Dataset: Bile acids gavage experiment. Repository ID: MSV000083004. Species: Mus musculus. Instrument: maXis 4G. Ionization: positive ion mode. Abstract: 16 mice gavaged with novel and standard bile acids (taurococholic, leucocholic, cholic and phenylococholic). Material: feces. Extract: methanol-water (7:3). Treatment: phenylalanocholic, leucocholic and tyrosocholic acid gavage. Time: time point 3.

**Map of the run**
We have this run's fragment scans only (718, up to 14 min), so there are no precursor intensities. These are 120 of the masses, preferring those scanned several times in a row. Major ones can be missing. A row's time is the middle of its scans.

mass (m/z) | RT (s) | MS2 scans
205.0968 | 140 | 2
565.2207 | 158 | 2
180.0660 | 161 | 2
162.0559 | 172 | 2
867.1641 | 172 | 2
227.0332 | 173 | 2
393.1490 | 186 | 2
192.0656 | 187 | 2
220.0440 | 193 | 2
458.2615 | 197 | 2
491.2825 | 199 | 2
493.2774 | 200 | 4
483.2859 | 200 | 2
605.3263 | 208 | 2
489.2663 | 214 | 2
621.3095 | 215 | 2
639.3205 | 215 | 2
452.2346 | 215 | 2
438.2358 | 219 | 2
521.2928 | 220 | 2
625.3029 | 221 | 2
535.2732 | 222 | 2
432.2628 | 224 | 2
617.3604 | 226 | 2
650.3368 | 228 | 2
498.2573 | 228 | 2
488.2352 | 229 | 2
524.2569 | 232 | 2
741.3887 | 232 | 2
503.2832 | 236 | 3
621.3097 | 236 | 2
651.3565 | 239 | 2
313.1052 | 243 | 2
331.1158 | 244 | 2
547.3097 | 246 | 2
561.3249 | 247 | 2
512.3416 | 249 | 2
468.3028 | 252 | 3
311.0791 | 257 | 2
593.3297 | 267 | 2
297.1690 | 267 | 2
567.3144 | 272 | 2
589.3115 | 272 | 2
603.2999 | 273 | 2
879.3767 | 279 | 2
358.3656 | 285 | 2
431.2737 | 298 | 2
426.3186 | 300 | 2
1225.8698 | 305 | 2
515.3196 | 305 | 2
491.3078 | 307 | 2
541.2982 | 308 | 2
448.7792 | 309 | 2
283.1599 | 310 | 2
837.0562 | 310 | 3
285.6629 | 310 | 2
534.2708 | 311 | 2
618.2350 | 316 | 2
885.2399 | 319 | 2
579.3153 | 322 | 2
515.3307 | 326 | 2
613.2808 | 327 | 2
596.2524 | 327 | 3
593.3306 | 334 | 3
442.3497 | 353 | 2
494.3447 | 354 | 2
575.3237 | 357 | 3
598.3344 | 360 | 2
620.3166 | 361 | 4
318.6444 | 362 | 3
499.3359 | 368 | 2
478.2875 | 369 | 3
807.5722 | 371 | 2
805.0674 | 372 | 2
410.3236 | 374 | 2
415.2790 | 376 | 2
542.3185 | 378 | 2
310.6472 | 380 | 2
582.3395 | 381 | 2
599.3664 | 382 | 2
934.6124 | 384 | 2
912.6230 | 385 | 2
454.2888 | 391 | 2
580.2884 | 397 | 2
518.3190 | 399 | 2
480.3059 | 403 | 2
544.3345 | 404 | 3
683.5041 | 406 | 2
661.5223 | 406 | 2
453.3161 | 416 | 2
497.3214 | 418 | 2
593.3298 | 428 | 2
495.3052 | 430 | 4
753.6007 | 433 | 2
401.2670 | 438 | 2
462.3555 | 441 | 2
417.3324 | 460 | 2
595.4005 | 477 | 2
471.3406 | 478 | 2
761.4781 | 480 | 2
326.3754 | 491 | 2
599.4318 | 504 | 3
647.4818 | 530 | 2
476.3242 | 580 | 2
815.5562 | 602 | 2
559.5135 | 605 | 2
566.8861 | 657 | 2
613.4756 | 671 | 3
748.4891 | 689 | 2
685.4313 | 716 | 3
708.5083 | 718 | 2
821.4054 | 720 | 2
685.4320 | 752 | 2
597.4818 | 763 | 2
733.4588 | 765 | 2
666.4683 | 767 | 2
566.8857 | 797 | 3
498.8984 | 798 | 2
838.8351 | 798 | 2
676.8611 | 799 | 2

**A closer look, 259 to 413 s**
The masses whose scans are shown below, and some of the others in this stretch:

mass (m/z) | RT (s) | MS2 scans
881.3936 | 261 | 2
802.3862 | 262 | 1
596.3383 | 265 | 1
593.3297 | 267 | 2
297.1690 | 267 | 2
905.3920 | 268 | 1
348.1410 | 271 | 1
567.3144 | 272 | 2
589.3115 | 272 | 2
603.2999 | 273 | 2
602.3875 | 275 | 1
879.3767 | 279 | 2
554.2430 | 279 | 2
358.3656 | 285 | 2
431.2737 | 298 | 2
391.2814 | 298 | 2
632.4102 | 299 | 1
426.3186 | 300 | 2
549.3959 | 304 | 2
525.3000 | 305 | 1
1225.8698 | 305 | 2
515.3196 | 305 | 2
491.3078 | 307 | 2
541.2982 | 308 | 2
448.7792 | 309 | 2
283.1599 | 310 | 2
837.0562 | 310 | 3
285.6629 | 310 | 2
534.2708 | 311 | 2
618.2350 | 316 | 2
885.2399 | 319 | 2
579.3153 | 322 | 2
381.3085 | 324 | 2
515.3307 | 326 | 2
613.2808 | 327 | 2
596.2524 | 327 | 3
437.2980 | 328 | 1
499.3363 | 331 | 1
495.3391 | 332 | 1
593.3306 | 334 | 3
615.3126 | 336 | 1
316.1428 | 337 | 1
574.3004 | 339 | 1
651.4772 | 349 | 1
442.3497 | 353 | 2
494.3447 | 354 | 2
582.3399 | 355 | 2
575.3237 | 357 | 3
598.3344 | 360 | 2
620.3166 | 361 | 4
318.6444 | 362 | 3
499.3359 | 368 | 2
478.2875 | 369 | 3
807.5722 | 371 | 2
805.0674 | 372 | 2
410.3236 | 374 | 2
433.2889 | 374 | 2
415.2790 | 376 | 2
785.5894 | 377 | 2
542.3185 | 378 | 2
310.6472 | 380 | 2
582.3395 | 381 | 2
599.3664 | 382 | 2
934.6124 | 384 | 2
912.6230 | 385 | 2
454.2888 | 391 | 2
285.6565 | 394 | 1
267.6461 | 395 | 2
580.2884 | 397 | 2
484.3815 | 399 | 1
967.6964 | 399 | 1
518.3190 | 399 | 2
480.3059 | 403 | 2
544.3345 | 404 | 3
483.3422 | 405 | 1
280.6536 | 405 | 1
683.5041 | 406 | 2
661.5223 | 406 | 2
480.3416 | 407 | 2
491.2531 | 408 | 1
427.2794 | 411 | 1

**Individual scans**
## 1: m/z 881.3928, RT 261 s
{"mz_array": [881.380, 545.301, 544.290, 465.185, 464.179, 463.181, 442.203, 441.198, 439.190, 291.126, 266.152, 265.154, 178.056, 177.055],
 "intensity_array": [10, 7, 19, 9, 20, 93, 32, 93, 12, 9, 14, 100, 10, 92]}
Composition C48H57N4O12+; not identified further. A better scan would help confirm this.
Annotated peaks:
  177.055 = C10H9O3+
  265.154 = C14H21N2O3+

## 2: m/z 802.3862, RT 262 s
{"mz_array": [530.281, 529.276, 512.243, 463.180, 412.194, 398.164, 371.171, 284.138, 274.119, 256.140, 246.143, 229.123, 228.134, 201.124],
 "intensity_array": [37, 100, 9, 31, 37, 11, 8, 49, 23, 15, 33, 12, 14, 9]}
Likely formula C40H51N9O9 ([M+H]+, ion C40H52N9O9+). Likely class: Carboxylic acids and derivatives.
Annotated peaks:
  201.124 = C9H17N2O3+
  228.134 = C10H18N3O3+
  229.123 = C15H17O2+
  274.119 = C14H16N3O3+
Ranked candidates for C40H51N9O9 [M+H]+:
  CC(C)C(NC(=O)C(CCC(N)=O)NC(=O)C(Cc1c[nH]c2ccccc12)NC(=O)C1CCCN1C(=O)C(Cc1c[nH]c2ccccc12)NC(=O)C(N)CO)C(=O)O (in silico): 18%
  other: 82%

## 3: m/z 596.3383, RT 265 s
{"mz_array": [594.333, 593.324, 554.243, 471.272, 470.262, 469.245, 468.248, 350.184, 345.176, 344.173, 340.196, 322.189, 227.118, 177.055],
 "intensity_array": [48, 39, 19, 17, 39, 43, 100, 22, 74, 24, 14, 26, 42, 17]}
Unassigned.

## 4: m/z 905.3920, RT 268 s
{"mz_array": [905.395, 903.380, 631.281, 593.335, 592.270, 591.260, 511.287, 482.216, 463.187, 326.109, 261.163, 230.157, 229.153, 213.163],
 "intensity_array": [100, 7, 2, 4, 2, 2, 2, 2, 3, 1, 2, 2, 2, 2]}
Unassigned.

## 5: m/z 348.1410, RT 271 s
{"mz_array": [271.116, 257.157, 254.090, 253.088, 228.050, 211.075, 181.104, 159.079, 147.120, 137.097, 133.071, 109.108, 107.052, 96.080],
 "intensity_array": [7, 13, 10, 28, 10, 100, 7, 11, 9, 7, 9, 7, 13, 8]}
Ion formula probably C18H22NO6+.
Annotated peaks:
  96.080 = C6H10N+
  137.097 = C9H13O+
  211.075 = C14H11O2+
  228.050 = C9H10NO6+
  253.088 = C16H13O3+
  271.116 = C13H19O6+ (C5H3N lost)

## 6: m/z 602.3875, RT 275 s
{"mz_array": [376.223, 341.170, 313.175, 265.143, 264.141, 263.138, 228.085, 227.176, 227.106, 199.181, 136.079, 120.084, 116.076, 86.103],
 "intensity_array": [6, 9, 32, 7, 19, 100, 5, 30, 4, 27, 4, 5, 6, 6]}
Likely formula C32H51N5O6 ([M+H]+, ion C32H52N5O6+). Likely class: Polypeptides.
Annotated peaks:
  199.181 = C11H23N2O+
  227.176 = C12H23N2O2+
  341.170 = C16H25N2O6+
  376.223 = C20H30N3O4+
Ranked candidates for C32H51N5O6 [M+H]+:
  CCC(C)C(N)C(=O)NC(C(=O)NC(C(=O)N1CCCC1C(=O)NC(Cc1ccccc1)C(=O)O)C(C)CC)C(C)CC (in silico): 11%
  other: 89%

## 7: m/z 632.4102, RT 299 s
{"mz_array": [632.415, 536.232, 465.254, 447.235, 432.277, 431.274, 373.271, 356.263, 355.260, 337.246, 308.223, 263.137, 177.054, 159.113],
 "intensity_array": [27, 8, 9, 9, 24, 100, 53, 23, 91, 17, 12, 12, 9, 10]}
Unassigned.

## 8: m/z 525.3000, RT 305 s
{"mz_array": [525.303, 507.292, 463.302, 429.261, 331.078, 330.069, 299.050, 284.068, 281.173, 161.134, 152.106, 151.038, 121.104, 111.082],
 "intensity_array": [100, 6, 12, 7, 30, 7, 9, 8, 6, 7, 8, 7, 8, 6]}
Losses from the precursor: H2O to 507.292. Fragments with one fitting formula: 161.134 C12H17+, 111.082 C7H11O+.

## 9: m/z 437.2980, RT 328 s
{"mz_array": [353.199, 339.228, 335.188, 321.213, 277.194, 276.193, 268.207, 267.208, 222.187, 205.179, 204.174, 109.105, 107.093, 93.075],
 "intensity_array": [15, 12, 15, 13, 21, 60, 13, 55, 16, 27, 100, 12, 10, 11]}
Ion formula probably C24H41N2O5+.
Annotated peaks:
  204.174 = C14H22N+
  222.187 = C14H24NO+
  267.208 = C15H27N2O2+
  335.188 = C19H27O5+
  339.228 = C18H31N2O4+ (C6H10O lost)

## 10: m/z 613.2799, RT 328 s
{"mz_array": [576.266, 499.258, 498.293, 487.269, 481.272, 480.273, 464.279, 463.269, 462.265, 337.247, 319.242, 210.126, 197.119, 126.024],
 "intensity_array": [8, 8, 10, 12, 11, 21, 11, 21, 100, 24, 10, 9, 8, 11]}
Ion formula probably C26H49N2O10S2+.
Annotated peaks:
  126.024 = C5H6N2S+•
  481.272 = C25H41N2O5S+
  498.293 = C23H48NO6S2+
  499.258 = C22H43O10S+
Ranked candidates for C26H45NO10S2 [M+NH4]+:
  3-Sulfocholyltaurine, CC(CCC(=O)NCCS(=O)(=O)O)C1CCC2C3C(O)CC4CC(OS(=O)(=O)O)CCC4(C)C3CC(O)C12C: 15%
  CC(CCC(=O)NCCS(=O)(=O)O)C1CCC2C3C(OS(=O)(=O)O)CC4CC(O)CCC4(C)C3CC(O)C12C: 8%
  CC(CCC(=O)NCCS(=O)(=O)O)C1CCC2C3C(OS(=O)(=O)O)C(O)C4CC(O)CCC4(C)C3CCC12C: 4%
  other: 73%

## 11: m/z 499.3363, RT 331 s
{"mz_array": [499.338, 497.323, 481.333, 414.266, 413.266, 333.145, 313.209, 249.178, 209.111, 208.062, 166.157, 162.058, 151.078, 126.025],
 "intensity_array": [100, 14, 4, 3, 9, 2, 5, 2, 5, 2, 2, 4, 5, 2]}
Unassigned.

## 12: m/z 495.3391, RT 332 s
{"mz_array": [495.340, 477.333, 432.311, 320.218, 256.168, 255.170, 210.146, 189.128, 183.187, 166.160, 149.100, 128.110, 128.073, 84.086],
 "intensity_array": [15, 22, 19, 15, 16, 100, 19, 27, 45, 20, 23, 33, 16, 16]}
Ion formula probably C27H47N2O6+. A better scan would help confirm this.
Annotated peaks:
  166.160 = C11H20N+
  183.187 = C11H23N2+
  189.128 = C13H17O+
  255.170 = C13H23N2O3+
  432.311 = C26H42NO4+ (CH5NO2 lost)
  477.333 = C27H45N2O5+ (H2O lost)
  495.340 = C27H47N2O6+ (precursor)

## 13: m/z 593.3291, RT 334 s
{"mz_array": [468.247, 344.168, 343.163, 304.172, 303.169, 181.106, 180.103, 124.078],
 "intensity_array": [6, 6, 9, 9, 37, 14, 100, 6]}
Tentatively Urobilinogen, CCC1=C(C)C(Cc2[nH]c(Cc3[nH]c(CC4NC(=O)C(C)=C4CC)c(C)c3CCC(=O)O)c(CCC(=O)O)c2C)NC1=O (C33H44N4O6, [M+H]+).
Annotated peaks:
  180.103 = C10H14NO2+
  343.163 = C14H23N4O6+
  468.247 = C26H34N3O5+
Ranked candidates for C33H44N4O6 [M+H]+:
  Urobilinogen, CCC1=C(C)C(Cc2[nH]c(Cc3[nH]c(CC4NC(=O)C(C)=C4CC)c(C)c3CCC(=O)O)c(CCC(=O)O)c2C)NC1=O: 65%
  CCC1=C(C)C(Cc2[nH]c(Cc3[nH]c(CC4NC(=O)C(CC)=C4C)c(C)c3CCC(=O)O)c(CCC(=O)O)c2C)NC1=O: 6%
  other: 29%

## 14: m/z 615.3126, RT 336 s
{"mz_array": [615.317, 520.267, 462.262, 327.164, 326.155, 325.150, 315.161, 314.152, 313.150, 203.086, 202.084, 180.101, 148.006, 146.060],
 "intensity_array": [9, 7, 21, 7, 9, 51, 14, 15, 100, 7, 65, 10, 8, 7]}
Elutes with scan 13, and together they fit one molecule, C33H44N4O6, as [M+H]+ there and [M+Na]+ here. Tentatively Urobilinogen, CCC1=C(C)C(Cc2[nH]c(Cc3[nH]c(CC4NC(=O)C(C)=C4CC)c(C)c3CCC(=O)O)c(CCC(=O)O)c2C)NC1=O (C33H44N4O6, [M+Na]+). Likely class: Tetrapyrroles and derivatives.
Annotated peaks:
  146.060 = C9H8NO+
  327.164 = C12H24N4NaO5+
  615.317 = C33H44N4NaO6+ (precursor)
Ranked candidates for C33H44N4O6 [M+Na]+:
  Urobilinogen, CCC1=C(C)C(Cc2[nH]c(Cc3[nH]c(CC4NC(=O)C(C)=C4CC)c(C)c3CCC(=O)O)c(CCC(=O)O)c2C)NC1=O: 54%
  CCC1=C(C)C(Cc2[nH]c(Cc3[nH]c(CC4NC(=O)C(CC)=C4C)c(C)c3CCC(=O)O)c(CCC(=O)O)c2C)NC1=O: 16%
  other: 30%

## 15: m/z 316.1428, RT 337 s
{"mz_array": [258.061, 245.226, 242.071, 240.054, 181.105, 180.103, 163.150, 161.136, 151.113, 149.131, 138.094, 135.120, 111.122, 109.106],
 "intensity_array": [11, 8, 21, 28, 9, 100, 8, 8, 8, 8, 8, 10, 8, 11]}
Fragments with one fitting formula: 151.113 C10H15O+.

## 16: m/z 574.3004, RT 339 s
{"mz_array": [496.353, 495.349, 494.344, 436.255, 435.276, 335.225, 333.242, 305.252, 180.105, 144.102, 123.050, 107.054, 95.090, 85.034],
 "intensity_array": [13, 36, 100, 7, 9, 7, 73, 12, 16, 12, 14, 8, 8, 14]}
Composition C28H48NO9S+; not identified further. A better scan would help confirm this.

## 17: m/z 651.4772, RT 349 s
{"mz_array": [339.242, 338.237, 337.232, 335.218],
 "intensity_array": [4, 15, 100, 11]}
Composition C36H68NaO8+; not identified further. This ion alone may not settle the call.

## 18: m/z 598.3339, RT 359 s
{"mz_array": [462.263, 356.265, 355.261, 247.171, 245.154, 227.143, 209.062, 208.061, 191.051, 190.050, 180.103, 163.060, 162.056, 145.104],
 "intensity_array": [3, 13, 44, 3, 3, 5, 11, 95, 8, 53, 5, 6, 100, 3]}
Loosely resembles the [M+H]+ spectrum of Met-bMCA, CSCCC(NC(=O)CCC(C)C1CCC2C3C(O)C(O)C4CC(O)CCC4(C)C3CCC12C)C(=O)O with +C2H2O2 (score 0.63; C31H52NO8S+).

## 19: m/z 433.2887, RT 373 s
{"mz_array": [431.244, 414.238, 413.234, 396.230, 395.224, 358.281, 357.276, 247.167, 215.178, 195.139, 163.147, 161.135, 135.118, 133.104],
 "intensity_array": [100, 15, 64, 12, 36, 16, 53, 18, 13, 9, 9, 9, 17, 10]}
Composition C24H42NaO5+; not identified further. This ion alone may not settle the call. Some main peaks are unassigned, so the spectrum may be mixed.

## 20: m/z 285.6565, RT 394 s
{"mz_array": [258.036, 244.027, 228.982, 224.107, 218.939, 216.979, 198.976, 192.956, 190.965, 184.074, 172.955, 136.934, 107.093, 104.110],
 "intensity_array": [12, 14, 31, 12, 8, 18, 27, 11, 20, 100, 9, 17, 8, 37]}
Reads as inorganic or metal-containing ion. A better scan would help confirm this.

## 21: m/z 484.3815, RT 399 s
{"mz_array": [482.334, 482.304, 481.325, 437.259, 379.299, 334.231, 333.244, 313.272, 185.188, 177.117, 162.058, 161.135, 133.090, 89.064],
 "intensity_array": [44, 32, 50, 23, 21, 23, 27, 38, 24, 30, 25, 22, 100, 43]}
Ion formula probably C24H54NO8+. A better scan would help confirm this.

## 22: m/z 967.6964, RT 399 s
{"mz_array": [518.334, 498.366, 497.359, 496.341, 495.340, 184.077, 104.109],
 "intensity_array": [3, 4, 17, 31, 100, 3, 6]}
Composition C60H96NaO8+; not identified further. A better scan would help confirm this.

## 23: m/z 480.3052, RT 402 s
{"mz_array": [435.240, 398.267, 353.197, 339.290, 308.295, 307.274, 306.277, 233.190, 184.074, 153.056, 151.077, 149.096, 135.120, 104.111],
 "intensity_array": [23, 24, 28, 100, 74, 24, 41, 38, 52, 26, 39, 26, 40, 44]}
Ion formula probably C23H47NO7P+. Likely class: Glycerophospholipids.
Annotated peaks:
  149.096 = C10H13O+
  151.077 = C9H11O2+
  153.056 = C8H9O3+
  184.074 = C5H15NO4P+
  233.190 = C16H25O+
  308.295 = C20H38NO+
  339.290 = C21H39O3+
  398.267 = C18H41NO6P+ (C5H6O lost)

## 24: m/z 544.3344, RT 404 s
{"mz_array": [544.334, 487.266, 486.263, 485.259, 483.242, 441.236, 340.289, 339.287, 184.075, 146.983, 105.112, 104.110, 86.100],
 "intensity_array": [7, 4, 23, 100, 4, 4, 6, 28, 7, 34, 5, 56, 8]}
Composition C26H52NNaO7P+; not identified further.

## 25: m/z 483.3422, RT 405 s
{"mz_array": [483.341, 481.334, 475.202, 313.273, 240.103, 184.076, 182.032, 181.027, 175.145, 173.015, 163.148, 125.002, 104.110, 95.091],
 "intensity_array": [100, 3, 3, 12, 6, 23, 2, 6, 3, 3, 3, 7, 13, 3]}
No annotation.

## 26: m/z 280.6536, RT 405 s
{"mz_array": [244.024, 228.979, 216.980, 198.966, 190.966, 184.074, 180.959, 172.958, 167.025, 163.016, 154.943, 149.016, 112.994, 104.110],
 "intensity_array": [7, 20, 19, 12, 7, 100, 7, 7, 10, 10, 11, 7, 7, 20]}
Reads as inorganic or metal-containing ion. A better scan would help confirm this.

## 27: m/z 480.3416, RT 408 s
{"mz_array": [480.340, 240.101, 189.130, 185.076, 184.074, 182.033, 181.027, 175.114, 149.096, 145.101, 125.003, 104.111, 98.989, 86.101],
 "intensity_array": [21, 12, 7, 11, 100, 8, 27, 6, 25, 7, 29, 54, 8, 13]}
Likely formula C24H50NO6P ([M+H]+, ion C24H51NO6P+). Likely class: Glycerophospholipids.
Annotated peaks:
  145.101 = C11H13+
  149.096 = C10H13O+
  181.027 = C5H10O5P+
  184.074 = C5H15NO4P+
  480.340 = C24H51NO6P+ (precursor)

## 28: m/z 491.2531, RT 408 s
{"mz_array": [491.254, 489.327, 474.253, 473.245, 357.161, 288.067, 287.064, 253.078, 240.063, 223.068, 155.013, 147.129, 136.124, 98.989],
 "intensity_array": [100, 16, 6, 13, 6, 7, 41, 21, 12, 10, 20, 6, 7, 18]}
Losses from the precursor: H2O to 473.245.

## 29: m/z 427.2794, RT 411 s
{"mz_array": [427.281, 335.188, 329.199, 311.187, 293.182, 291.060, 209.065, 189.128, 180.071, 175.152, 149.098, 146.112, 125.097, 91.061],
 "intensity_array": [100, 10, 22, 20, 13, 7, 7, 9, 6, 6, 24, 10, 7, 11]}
Composition C25H40NaO4+; not identified further. This ion alone may not settle the call.

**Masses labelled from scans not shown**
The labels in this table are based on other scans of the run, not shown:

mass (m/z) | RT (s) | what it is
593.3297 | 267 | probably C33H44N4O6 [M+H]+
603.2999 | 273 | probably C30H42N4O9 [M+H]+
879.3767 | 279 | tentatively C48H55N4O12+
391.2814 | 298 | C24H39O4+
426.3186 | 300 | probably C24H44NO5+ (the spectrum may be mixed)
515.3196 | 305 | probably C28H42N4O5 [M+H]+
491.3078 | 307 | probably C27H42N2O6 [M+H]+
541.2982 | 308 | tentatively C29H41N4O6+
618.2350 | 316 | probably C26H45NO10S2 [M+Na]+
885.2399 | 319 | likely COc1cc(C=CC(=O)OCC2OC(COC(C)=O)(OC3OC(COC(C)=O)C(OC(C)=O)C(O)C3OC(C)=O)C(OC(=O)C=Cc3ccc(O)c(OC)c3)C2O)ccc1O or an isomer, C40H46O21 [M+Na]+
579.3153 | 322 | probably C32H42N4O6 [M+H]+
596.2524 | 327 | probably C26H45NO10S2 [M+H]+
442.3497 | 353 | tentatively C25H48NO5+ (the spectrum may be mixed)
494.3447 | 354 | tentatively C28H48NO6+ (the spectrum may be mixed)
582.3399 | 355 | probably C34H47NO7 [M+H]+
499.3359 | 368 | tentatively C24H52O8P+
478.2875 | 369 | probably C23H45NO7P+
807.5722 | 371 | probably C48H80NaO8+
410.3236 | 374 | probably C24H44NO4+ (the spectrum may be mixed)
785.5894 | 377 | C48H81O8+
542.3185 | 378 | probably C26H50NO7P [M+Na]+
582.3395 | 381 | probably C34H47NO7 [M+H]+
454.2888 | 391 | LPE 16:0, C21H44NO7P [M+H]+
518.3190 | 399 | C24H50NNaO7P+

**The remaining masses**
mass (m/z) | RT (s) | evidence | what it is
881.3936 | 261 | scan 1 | probably C48H57N4O12+
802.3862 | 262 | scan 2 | probably C40H51N9O9 [M+H]+
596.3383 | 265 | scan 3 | not assigned
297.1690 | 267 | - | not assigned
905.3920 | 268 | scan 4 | not assigned
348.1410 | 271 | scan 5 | tentatively C18H22NO6+
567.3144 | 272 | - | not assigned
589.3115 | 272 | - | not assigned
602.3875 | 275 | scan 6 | probably C32H51N5O6 [M+H]+
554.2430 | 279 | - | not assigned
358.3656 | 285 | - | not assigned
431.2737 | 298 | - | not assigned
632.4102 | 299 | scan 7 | not assigned
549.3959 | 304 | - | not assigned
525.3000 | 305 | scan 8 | not assigned
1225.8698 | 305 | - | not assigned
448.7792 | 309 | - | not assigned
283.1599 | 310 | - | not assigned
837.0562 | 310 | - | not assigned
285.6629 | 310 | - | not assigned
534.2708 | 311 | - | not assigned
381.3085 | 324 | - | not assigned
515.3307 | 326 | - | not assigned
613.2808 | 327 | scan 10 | tentatively C26H49N2O10S2+
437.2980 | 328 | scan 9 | tentatively C24H41N2O5+
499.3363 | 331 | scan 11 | not assigned
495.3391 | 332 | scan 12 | tentatively C27H47N2O6+
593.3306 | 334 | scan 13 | tentatively Urobilinogen, C33H44N4O6 [M+H]+
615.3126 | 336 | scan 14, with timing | probably [M+Na]+ of the molecule that gives 593.3306 (tentatively Urobilinogen)
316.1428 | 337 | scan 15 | not assigned
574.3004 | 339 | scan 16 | probably C28H48NO9S+
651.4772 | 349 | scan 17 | probably C36H68NaO8+
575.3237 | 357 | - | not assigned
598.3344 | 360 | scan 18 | not assigned
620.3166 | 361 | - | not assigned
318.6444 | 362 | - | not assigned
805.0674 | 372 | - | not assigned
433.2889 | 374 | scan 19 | probably C24H42NaO5+ (the spectrum may be mixed)
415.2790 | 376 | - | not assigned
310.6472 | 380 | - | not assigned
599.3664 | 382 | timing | probably [M+NH4]+ of the molecule that gives 582.3395 (C34H47NO7)
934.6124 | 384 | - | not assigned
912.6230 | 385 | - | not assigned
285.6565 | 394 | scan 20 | probably an inorganic or metal-containing ion
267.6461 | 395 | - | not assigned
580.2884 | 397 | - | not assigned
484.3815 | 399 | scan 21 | tentatively C24H54NO8+
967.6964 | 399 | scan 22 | probably C60H96NaO8+
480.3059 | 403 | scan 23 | tentatively C23H47NO7P+
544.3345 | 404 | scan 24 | probably C26H52NNaO7P+
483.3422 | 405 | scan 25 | not assigned
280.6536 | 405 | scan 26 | probably an inorganic or metal-containing ion
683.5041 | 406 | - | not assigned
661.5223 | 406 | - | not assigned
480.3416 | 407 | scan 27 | probably C24H50NO6P [M+H]+
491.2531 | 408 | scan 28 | not assigned
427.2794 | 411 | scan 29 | probably C25H40NaO4+

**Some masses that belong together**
- At 334 s, 2 masses probably come from one molecule, tentatively Urobilinogen (C33H44N4O6): 593.3306 [M+H]+ and 615.3126 [M+Na]+.
- At 381 s, 2 masses probably come from one molecule, C34H47NO7: 582.3395 [M+H]+ and 599.3664 [M+NH4]+.